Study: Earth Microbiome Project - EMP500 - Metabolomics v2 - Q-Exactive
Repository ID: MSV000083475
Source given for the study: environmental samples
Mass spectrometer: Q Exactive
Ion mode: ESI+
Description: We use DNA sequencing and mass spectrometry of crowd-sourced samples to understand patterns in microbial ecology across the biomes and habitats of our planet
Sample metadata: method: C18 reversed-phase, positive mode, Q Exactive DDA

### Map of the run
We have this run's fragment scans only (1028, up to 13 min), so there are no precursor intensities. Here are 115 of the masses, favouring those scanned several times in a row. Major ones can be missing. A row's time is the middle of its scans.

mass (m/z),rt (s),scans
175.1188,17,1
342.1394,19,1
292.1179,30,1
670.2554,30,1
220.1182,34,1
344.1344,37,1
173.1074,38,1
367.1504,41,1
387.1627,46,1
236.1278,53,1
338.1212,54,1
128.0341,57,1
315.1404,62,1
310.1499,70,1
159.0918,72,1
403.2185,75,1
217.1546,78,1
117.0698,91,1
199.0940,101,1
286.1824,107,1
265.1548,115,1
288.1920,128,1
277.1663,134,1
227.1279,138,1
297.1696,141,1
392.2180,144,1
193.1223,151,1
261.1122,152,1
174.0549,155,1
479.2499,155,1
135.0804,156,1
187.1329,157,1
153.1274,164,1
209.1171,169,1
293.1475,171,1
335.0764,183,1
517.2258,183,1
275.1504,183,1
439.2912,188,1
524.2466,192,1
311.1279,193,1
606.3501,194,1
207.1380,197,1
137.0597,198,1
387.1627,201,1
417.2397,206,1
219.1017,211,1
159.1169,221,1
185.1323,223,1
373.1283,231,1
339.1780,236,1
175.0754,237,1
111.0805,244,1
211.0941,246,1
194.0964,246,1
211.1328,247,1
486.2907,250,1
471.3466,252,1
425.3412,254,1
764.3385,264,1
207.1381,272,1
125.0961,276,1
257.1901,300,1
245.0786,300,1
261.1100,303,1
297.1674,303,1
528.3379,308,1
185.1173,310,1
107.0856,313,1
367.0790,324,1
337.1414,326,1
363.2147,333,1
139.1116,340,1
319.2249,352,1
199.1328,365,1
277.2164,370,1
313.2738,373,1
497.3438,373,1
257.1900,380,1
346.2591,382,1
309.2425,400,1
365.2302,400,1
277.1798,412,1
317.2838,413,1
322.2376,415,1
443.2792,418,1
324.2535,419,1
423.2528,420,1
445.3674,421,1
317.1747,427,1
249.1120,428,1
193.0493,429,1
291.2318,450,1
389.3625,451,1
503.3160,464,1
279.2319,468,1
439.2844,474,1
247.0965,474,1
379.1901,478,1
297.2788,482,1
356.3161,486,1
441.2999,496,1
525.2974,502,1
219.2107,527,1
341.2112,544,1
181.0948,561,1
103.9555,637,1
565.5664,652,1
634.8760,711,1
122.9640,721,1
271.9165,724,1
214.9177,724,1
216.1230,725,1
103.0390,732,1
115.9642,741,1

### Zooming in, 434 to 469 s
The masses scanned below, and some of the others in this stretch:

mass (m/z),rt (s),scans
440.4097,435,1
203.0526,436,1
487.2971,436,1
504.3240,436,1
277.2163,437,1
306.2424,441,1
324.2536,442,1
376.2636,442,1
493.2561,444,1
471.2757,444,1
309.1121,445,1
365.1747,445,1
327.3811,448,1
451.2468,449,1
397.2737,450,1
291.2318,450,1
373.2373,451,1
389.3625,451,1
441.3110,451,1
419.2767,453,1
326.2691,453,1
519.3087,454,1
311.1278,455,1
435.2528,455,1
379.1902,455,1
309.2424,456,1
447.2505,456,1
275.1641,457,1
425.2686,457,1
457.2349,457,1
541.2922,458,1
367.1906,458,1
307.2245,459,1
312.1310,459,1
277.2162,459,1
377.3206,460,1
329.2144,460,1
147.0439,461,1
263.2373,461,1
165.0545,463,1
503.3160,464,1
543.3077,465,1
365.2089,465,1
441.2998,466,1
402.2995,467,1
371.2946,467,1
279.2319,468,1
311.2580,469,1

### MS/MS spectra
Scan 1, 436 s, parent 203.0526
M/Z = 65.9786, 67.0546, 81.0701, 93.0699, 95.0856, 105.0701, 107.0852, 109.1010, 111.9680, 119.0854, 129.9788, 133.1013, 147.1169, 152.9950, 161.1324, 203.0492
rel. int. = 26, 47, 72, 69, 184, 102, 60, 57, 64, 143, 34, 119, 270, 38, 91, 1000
Low-mass fragments fit 105.0701 C8H9+. Formula: undetermined. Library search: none.

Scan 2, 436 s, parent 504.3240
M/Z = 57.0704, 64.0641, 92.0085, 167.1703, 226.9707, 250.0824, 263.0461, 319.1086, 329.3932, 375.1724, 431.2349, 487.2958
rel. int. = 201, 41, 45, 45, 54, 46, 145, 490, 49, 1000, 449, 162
Tentatively CC(C)(C)c1cc2c(c(C(C)(C)C)c1)OP(=O)(O)Oc1c(cc(C(C)(C)C)cc1C(C)(C)C)C2 (C29H43O4P, [M+NH4]+). (p = 0.62).
Annotated peaks: 57.0704: C4H9+ | 263.0461: C13H12O4P+ | 319.1086: C17H20O4P+ | 375.1724: C21H28O4P+ | 431.2349: C25H36O4P+ loss of C4H11N | 487.2958: C29H44O4P+ loss of NH3
Structure candidates for C29H43O4P [M+NH4]+, most likely first: CC(C)(C)c1cc2c(c(C(C)(C)C)c1)OP(=O)(O)Oc1c(cc(C(C)(C)C)cc1C(C)(C)C)C2: 0.62 | none of these: 0.38

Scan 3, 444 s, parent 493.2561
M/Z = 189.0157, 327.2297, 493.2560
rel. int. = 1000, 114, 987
Tentative composition C28H38NaO6+. (p = 0.71).
Annotated peaks: 189.0157: C8H6NaO4+ | 327.2297: C20H32NaO2+ | 493.2560: precursor

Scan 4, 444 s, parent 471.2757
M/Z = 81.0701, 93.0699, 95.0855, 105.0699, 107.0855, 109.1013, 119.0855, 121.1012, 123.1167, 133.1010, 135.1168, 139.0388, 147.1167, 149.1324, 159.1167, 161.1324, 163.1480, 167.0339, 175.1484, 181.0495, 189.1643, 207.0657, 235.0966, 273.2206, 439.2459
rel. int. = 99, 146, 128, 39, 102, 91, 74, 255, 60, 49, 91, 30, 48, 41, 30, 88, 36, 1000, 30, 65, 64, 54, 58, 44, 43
Tentative composition C28H39O6+. Another ion of the same compound would help confirm this. (p = 0.53).
Annotated peaks: 81.0701: C6H9+ | 93.0699: C7H9+ | 95.0855: C7H11+ | 107.0855: C8H11+ | 109.1013: C8H13+ | 119.0855: C9H11+ | 121.1012: C9H13+ | 123.1167: C9H15+ | 133.1010: C10H13+ | 135.1168: C10H15+ | 147.1167: C11H15+ | 149.1324: C11H17+ | 161.1324: C12H17+ | 167.0339: C8H7O4+ | 181.0495: C9H9O4+ | 189.1643: C14H21+ | 207.0657: C11H11O4+ | 235.0966: C13H15O4+ | 273.2206: C19H29O+

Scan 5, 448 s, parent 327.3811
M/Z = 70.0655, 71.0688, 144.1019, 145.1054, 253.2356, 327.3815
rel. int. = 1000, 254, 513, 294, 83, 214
The ion is C22H48N+. What was isolated is the M+1 isotope of that ion.

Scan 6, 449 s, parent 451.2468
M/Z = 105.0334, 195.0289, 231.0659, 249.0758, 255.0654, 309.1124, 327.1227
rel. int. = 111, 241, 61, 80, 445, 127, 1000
Likely formula C28H34O5 ([M+H]+, ion C28H35O5+). (p = 0.76). Likely class: Benzene and substituted derivatives.
Annotated peaks: 105.0334: C7H5O+ | 195.0289: C9H7O5+ | 231.0659: C13H11O4+ | 249.0758: C13H13O5+ | 255.0654: C15H11O4+ | 309.1124: C19H17O4+ | 327.1227: C19H19O5+

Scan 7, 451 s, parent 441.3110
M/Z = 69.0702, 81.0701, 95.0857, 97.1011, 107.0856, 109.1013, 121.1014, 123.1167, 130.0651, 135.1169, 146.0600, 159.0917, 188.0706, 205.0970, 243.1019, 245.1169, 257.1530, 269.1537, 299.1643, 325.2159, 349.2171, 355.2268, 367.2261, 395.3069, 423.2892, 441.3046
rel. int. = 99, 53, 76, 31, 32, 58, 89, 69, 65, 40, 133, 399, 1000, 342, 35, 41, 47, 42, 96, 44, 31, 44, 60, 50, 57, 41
A weak lead: FA 16:1 amide of tryptophan, C27H40N2O3, [M+H]+. (p = 0.50).
Annotated peaks: 69.0702: C5H9+ | 81.0701: C6H9+ | 95.0857: C7H11+ | 109.1013: C8H13+ | 121.1014: C9H13+ | 123.1167: C9H15+ | 130.0651: C9H8N+ | 146.0600: C9H8NO+ | 159.0917: C10H11N2+ | 188.0706: C11H10NO2+ | 205.0970: C11H13N2O2+ | 245.1169: C15H17O3+ | 257.1530: C17H21O2+ | 269.1537: C18H21O2+ | 299.1643: C19H23O3+ | 325.2159: C22H29O2+ | 355.2268: C23H31O3+ loss of C4H10N2 | 367.2261: C24H31O3+ loss of C3H10N2 | 395.3069: C26H39N2O+ loss of CH2O2

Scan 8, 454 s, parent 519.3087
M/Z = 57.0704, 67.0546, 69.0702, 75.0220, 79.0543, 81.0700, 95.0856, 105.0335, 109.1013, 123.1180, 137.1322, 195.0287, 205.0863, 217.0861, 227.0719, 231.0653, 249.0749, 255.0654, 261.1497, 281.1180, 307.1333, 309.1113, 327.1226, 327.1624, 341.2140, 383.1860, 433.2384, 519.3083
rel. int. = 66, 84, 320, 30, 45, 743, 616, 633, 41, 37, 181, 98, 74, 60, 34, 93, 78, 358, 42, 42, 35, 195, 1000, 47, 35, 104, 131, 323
Tentative composition C33H43O5+. Another ion of the same compound would help confirm this. (p = 0.88).
Annotated peaks: 57.0704: C4H9+ | 67.0546: C5H7+ | 69.0702: C5H9+ | 79.0543: C6H7+ | 81.0700: C6H9+ | 95.0856: C7H11+ | 105.0335: C7H5O+ | 109.1013: C8H13+ | 137.1322: C10H17+ | 195.0287: C9H7O5+ | 205.0863: C12H13O3+ | 217.0861: C13H13O3+ | 231.0653: C13H11O4+ | 249.0749: C13H13O5+ | 255.0654: C15H11O4+ | 281.1180: C18H17O3+ | 309.1113: C19H17O4+ | 327.1226: C19H19O5+ | 383.1860: C23H27O5+ | 433.2384: C28H33O4+ loss of C5H10O | 519.3083: precursor

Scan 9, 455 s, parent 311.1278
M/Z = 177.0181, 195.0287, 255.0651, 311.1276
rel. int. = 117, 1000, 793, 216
Tentative composition C19H19O4+. May be an in-source fragment.

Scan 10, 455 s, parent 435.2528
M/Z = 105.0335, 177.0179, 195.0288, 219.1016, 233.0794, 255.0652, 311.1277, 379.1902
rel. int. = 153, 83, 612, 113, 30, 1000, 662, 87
Likely formula C28H34O4 ([M+H]+, ion C28H35O4+). (p = 0.72). Likely class: Benzene and substituted derivatives.
Annotated peaks: 105.0335: C7H5O+ | 177.0179: C9H5O4+ | 219.1016: C13H15O3+ | 255.0652: C15H11O4+ | 311.1277: C19H19O4+ | 379.1902: C24H27O4+ loss of C4H8

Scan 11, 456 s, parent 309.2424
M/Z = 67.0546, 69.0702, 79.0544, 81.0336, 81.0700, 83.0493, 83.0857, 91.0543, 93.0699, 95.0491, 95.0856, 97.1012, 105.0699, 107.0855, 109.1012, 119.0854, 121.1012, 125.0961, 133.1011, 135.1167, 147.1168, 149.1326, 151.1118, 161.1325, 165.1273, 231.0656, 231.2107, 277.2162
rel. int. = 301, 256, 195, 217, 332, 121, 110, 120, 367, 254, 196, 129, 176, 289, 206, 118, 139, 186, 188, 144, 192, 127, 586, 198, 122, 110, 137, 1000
Likely the lipid FA 18:3;O methyl ester (C19H32O3, [M+H]+). (p = 0.75).
Annotated peaks: 67.0546: C5H7+ | 69.0702: C5H9+ | 79.0544: C6H7+ | 81.0336: C5H5O+ | 81.0700: C6H9+ | 83.0493: C5H7O+ | 83.0857: C6H11+ | 91.0543: C7H7+ | 93.0699: C7H9+ | 95.0491: C6H7O+ | 95.0856: C7H11+ | 97.1012: C7H13+ | 105.0699: C8H9+ | 107.0855: C8H11+ | 109.1012: C8H13+ | 119.0854: C9H11+ | 121.1012: C9H13+ | 125.0961: C8H13O+ | 133.1011: C10H13+ | 135.1167: C10H15+ | 147.1168: C11H15+ | 149.1326: C11H17+ | 151.1118: C10H15O+ | 161.1325: C12H17+ | 165.1273: C11H17O+ | 231.2107: C17H27+ loss of C2H6O3 | 277.2162: C18H29O2+ loss of CH4O

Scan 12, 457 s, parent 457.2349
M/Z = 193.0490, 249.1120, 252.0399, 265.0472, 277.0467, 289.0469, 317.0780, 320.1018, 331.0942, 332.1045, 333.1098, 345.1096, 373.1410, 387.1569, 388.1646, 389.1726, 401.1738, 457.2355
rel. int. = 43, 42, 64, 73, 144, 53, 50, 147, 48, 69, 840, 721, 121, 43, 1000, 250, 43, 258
Appears at about the same time as scan 10, and together they fit one molecule, C28H34O4, as [M+H]+ there and [M+Na]+ here. The ion is then C28H34NaO4+.
Annotated peaks: 193.0490: C10H9O4+ | 249.1120: C14H17O4+ | 265.0472: C14H10NaO4+ | 277.0467: C15H10NaO4+ | 289.0469: C16H10NaO4+ | 317.0780: C18H14NaO4+ | 320.1018: C18H17NaO4+• | 331.0942: C19H16NaO4+ | 333.1098: C19H18NaO4+ | 345.1096: C20H18NaO4+ | 373.1410: C22H22NaO4+ loss of C6H12 | 387.1569: C23H24NaO4+ loss of C5H10 | 388.1646: C23H25NaO4+• | 389.1726: C23H26NaO4+ loss of C5H8 | 457.2355: precursor

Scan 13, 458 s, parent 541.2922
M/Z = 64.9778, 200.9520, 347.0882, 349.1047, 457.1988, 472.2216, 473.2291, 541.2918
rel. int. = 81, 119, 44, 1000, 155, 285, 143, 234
Mass differences fit C5H8 to 473.2291. Candidate ion formulas, none certain: C33H42NaO5+, score 0.10. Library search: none.

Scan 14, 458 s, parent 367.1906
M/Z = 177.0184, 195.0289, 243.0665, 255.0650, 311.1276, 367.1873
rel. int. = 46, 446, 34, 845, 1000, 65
[M+H]+ of C23H26O4; a weak lead is Clusiaphenone B, CC(C)=CCc1c(O)c(CC=C(C)C)c(O)c(C(=O)c2ccccc2)c1O or something close to it. (p = 0.50). Likely class: Benzene and substituted derivatives.
Annotated peaks: 177.0184: C9H5O4+ | 255.0650: C15H11O4+ | 311.1276: C19H19O4+ loss of C4H8 | 367.1873: precursor
Structure candidates for C23H26O4 [M+H]+, most likely first: Clusiaphenone B, CC(C)=CCc1c(O)c(CC=C(C)C)c(O)c(C(=O)c2ccccc2)c1O: 0.30 | none of these: 0.70

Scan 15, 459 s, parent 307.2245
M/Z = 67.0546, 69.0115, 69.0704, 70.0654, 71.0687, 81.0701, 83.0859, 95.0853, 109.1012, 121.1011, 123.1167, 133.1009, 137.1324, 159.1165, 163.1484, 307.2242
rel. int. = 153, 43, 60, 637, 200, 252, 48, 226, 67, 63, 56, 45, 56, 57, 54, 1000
Low-mass fragments fit 159.1165 C12H15+, 137.1324 C10H17+, 133.1009 C10H13+, 123.1167 C9H15+, 109.1012 C8H13+, 95.0853 C7H11+, 83.0859 C6H11+, 81.0701 C6H9+, 70.0654 C4H8N+, 69.0704 C5H9+, 67.0546 C5H7+. Formula: undetermined. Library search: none.

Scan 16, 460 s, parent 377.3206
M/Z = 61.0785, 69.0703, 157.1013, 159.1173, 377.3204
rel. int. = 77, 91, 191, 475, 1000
Tentative composition C28H41+. (p = 0.61).
Annotated peaks: 69.0703: C5H9+ | 157.1013: C12H13+ | 159.1173: C12H15+ | 377.3204: precursor

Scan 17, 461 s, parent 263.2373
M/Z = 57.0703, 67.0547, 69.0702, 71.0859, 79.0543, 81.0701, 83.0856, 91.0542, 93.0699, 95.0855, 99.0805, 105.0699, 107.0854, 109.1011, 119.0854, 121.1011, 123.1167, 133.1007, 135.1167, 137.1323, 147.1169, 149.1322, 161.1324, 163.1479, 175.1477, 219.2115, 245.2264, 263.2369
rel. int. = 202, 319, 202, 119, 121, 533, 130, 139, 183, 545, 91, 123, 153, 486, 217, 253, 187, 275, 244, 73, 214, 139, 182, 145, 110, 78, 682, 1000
The ion is C18H31O+. (p = 1.00). Likely class: Fatty Acyls.
Annotated peaks: 57.0703: C4H9+ | 67.0547: C5H7+ | 69.0702: C5H9+ | 71.0859: C5H11+ | 79.0543: C6H7+ | 81.0701: C6H9+ | 83.0856: C6H11+ | 91.0542: C7H7+ | 93.0699: C7H9+ | 95.0855: C7H11+ | 99.0805: C6H11O+ | 105.0699: C8H9+ | 107.0854: C8H11+ | 109.1011: C8H13+ | 119.0854: C9H11+ | 121.1011: C9H13+ | 123.1167: C9H15+ | 133.1007: C10H13+ | 135.1167: C10H15+ | 137.1323: C10H17+ | 147.1169: C11H15+ | 149.1322: C11H17+ | 161.1324: C12H17+ | 163.1479: C12H19+ | 175.1477: C13H19+ loss of C5H12O | 219.2115: C16H27+ loss of C2H4O | 245.2264: C18H29+ loss of H2O | 263.2369: precursor

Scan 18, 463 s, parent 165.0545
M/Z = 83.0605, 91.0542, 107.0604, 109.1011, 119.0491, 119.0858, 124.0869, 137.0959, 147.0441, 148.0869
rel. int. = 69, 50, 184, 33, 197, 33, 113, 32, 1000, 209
The ion is C9H9O3+. (p = 1.00). Likely class: Cinnamic acids and derivatives.
Annotated peaks: 91.0542: C7H7+ loss of C2H2O3 | 119.0491: C8H7O+ loss of CH2O2 | 147.0441: C9H7O2+ loss of H2O

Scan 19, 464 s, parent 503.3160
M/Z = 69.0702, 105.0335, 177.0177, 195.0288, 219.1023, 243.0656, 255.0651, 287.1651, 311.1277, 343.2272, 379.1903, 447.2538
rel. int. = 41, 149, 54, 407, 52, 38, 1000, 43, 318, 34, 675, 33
Tentative composition C33H43O4+. (p = 0.83).
Annotated peaks: 69.0702: C5H9+ | 105.0335: C7H5O+ | 177.0177: C9H5O4+ | 219.1023: C13H15O3+ | 255.0651: C15H11O4+ | 287.1651: C18H23O3+ | 311.1277: C19H19O4+ | 379.1903: C24H27O4+

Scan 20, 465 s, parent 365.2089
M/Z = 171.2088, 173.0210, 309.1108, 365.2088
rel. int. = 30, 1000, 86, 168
Tentative composition C22H30NaO3+. (p = 0.55).
Annotated peaks: 173.0210: C8H6NaO3+ | 365.2088: precursor
Structure candidates for C22H30O3 [M+Na]+, most likely first: CC(C)=CCCC(C)=CCCC(C)=CCc1cccc(C(=O)O)c1O: 0.13 | none of these: 0.87

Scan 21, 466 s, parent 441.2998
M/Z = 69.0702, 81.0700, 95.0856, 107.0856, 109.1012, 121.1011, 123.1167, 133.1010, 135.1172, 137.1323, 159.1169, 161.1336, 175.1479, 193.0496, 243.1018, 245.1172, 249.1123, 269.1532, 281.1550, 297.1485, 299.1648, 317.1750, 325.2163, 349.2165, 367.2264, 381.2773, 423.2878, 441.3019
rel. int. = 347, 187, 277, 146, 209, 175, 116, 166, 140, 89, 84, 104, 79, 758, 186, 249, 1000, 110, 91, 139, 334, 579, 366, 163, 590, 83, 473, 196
The ion is C28H41O4+. (p = 0.97).
Annotated peaks: 69.0702: C5H9+ | 81.0700: C6H9+ | 95.0856: C7H11+ | 107.0856: C8H11+ | 109.1012: C8H13+ | 121.1011: C9H13+ | 123.1167: C9H15+ | 133.1010: C10H13+ | 135.1172: C10H15+ | 137.1323: C10H17+ | 159.1169: C12H15+ | 175.1479: C13H19+ | 193.0496: C10H9O4+ | 243.1018: C15H15O3+ | 245.1172: C15H17O3+ | 249.1123: C14H17O4+ | 269.1532: C18H21O2+ | 297.1485: C19H21O3+ | 299.1648: C19H23O3+ | 317.1750: C19H25O4+ | 325.2163: C22H29O2+ | 367.2264: C24H31O3+ loss of C4H10O | 441.3019: precursor

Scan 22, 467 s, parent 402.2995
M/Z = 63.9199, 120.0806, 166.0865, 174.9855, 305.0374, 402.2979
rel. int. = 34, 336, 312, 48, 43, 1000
A weak lead: FA 16:1 amide of phenylalanine, C25H39NO3, [M+H]+. (p = 0.51).
Annotated peaks: 120.0806: C8H10N+ | 166.0865: C9H12NO2+ | 402.2979: precursor

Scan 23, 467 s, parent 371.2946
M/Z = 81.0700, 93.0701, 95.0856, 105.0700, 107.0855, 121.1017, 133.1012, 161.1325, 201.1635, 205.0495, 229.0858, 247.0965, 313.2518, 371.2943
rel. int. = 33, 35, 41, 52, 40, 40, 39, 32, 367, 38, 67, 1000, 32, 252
The ion is C25H39O2+. A better scan would help confirm this. Much of the strong signal is not assigned to this ion.

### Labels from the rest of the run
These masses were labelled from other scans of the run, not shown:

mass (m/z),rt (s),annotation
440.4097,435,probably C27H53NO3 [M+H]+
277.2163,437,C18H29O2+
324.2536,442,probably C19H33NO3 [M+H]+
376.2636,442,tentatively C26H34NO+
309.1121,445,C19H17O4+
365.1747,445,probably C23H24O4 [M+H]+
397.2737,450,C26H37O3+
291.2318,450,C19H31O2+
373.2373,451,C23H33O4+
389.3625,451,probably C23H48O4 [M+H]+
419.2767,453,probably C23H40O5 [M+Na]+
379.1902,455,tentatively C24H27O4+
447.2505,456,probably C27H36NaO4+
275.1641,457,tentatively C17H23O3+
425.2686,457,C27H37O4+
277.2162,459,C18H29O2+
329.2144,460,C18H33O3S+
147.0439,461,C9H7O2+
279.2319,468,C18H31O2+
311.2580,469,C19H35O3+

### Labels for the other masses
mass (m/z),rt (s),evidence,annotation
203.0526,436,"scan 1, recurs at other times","no label (perhaps background, or a peak's tail)"
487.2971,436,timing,"probably [M+H]+ of the molecule that gives 504.3240 (C29H43O4P), usually a lab contaminant"
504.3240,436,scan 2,"tentatively CC(C)(C)c1cc2c(c(C(C)(C)C)c1)OP(=O)(O)Oc1c(cc(C(C)(C)C)cc1C(C)(C)C)C2, C29H43O4P [M+NH4]+, usually a lab contaminant"
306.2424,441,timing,probably [M+H-H2O]+ of the molecule that gives 324.2536 (C19H33NO3)
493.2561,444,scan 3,tentatively C28H38NaO6+
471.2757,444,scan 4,tentatively C28H39O6+
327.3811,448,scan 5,perhaps an isotope peak of C22H48N+
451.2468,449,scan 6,probably C28H34O5 [M+H]+
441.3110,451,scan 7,"tentatively FA 16:1 amide of tryptophan, C27H40N2O3 [M+H]+"
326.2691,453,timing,probably [M+NH4]+ of the molecule that gives 309.2424 (likely FA 18:3;O methyl ester)
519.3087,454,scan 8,tentatively C33H43O5+
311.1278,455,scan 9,tentatively C19H19O4+
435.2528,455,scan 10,probably C28H34O4 [M+H]+
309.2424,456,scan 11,"likely FA 18:3;O methyl ester, C19H32O3 [M+H]+"
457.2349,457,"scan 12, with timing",probably [M+Na]+ of the molecule that gives 435.2528 (C28H34O4)
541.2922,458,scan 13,no label
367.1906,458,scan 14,"tentatively Clusiaphenone B or an isomer, C23H26O4 [M+H]+"
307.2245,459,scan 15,no label
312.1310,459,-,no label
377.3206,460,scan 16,tentatively C28H41+
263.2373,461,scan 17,C18H31O+
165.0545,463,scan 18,C9H9O3+
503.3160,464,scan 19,tentatively C33H43O4+
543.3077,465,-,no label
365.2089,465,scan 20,tentatively C22H30NaO3+
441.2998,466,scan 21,C28H41O4+
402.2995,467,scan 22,"tentatively FA 16:1 amide of phenylalanine, C25H39NO3 [M+H]+"
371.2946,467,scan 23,probably C25H39O2+ (the spectrum may be mixed)

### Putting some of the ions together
- At 436 s, 2 masses probably come from one molecule, tentatively CC(C)(C)c1cc2c(c(C(C)(C)C)c1)OP(=O)(O)Oc1c(cc(C(C)(C)C)cc1C(C)(C)C)C2 (C29H43O4P), usually a lab contaminant: 504.3240 [M+NH4]+ and 487.2971 [M+H]+.
- At 442 s, 2 masses probably come from one molecule, C19H33NO3: 324.2536 [M+H]+ and 306.2424 [M+H-H2O]+.
- At 455 s, 2 masses probably come from one molecule, C28H34O4: 435.2528 [M+H]+ and 457.2349 [M+Na]+.
- At 456 s, 2 masses probably come from one molecule, likely FA 18:3;O methyl ester (C19H32O3): 309.2424 [M+H]+ and 326.2691 [M+NH4]+.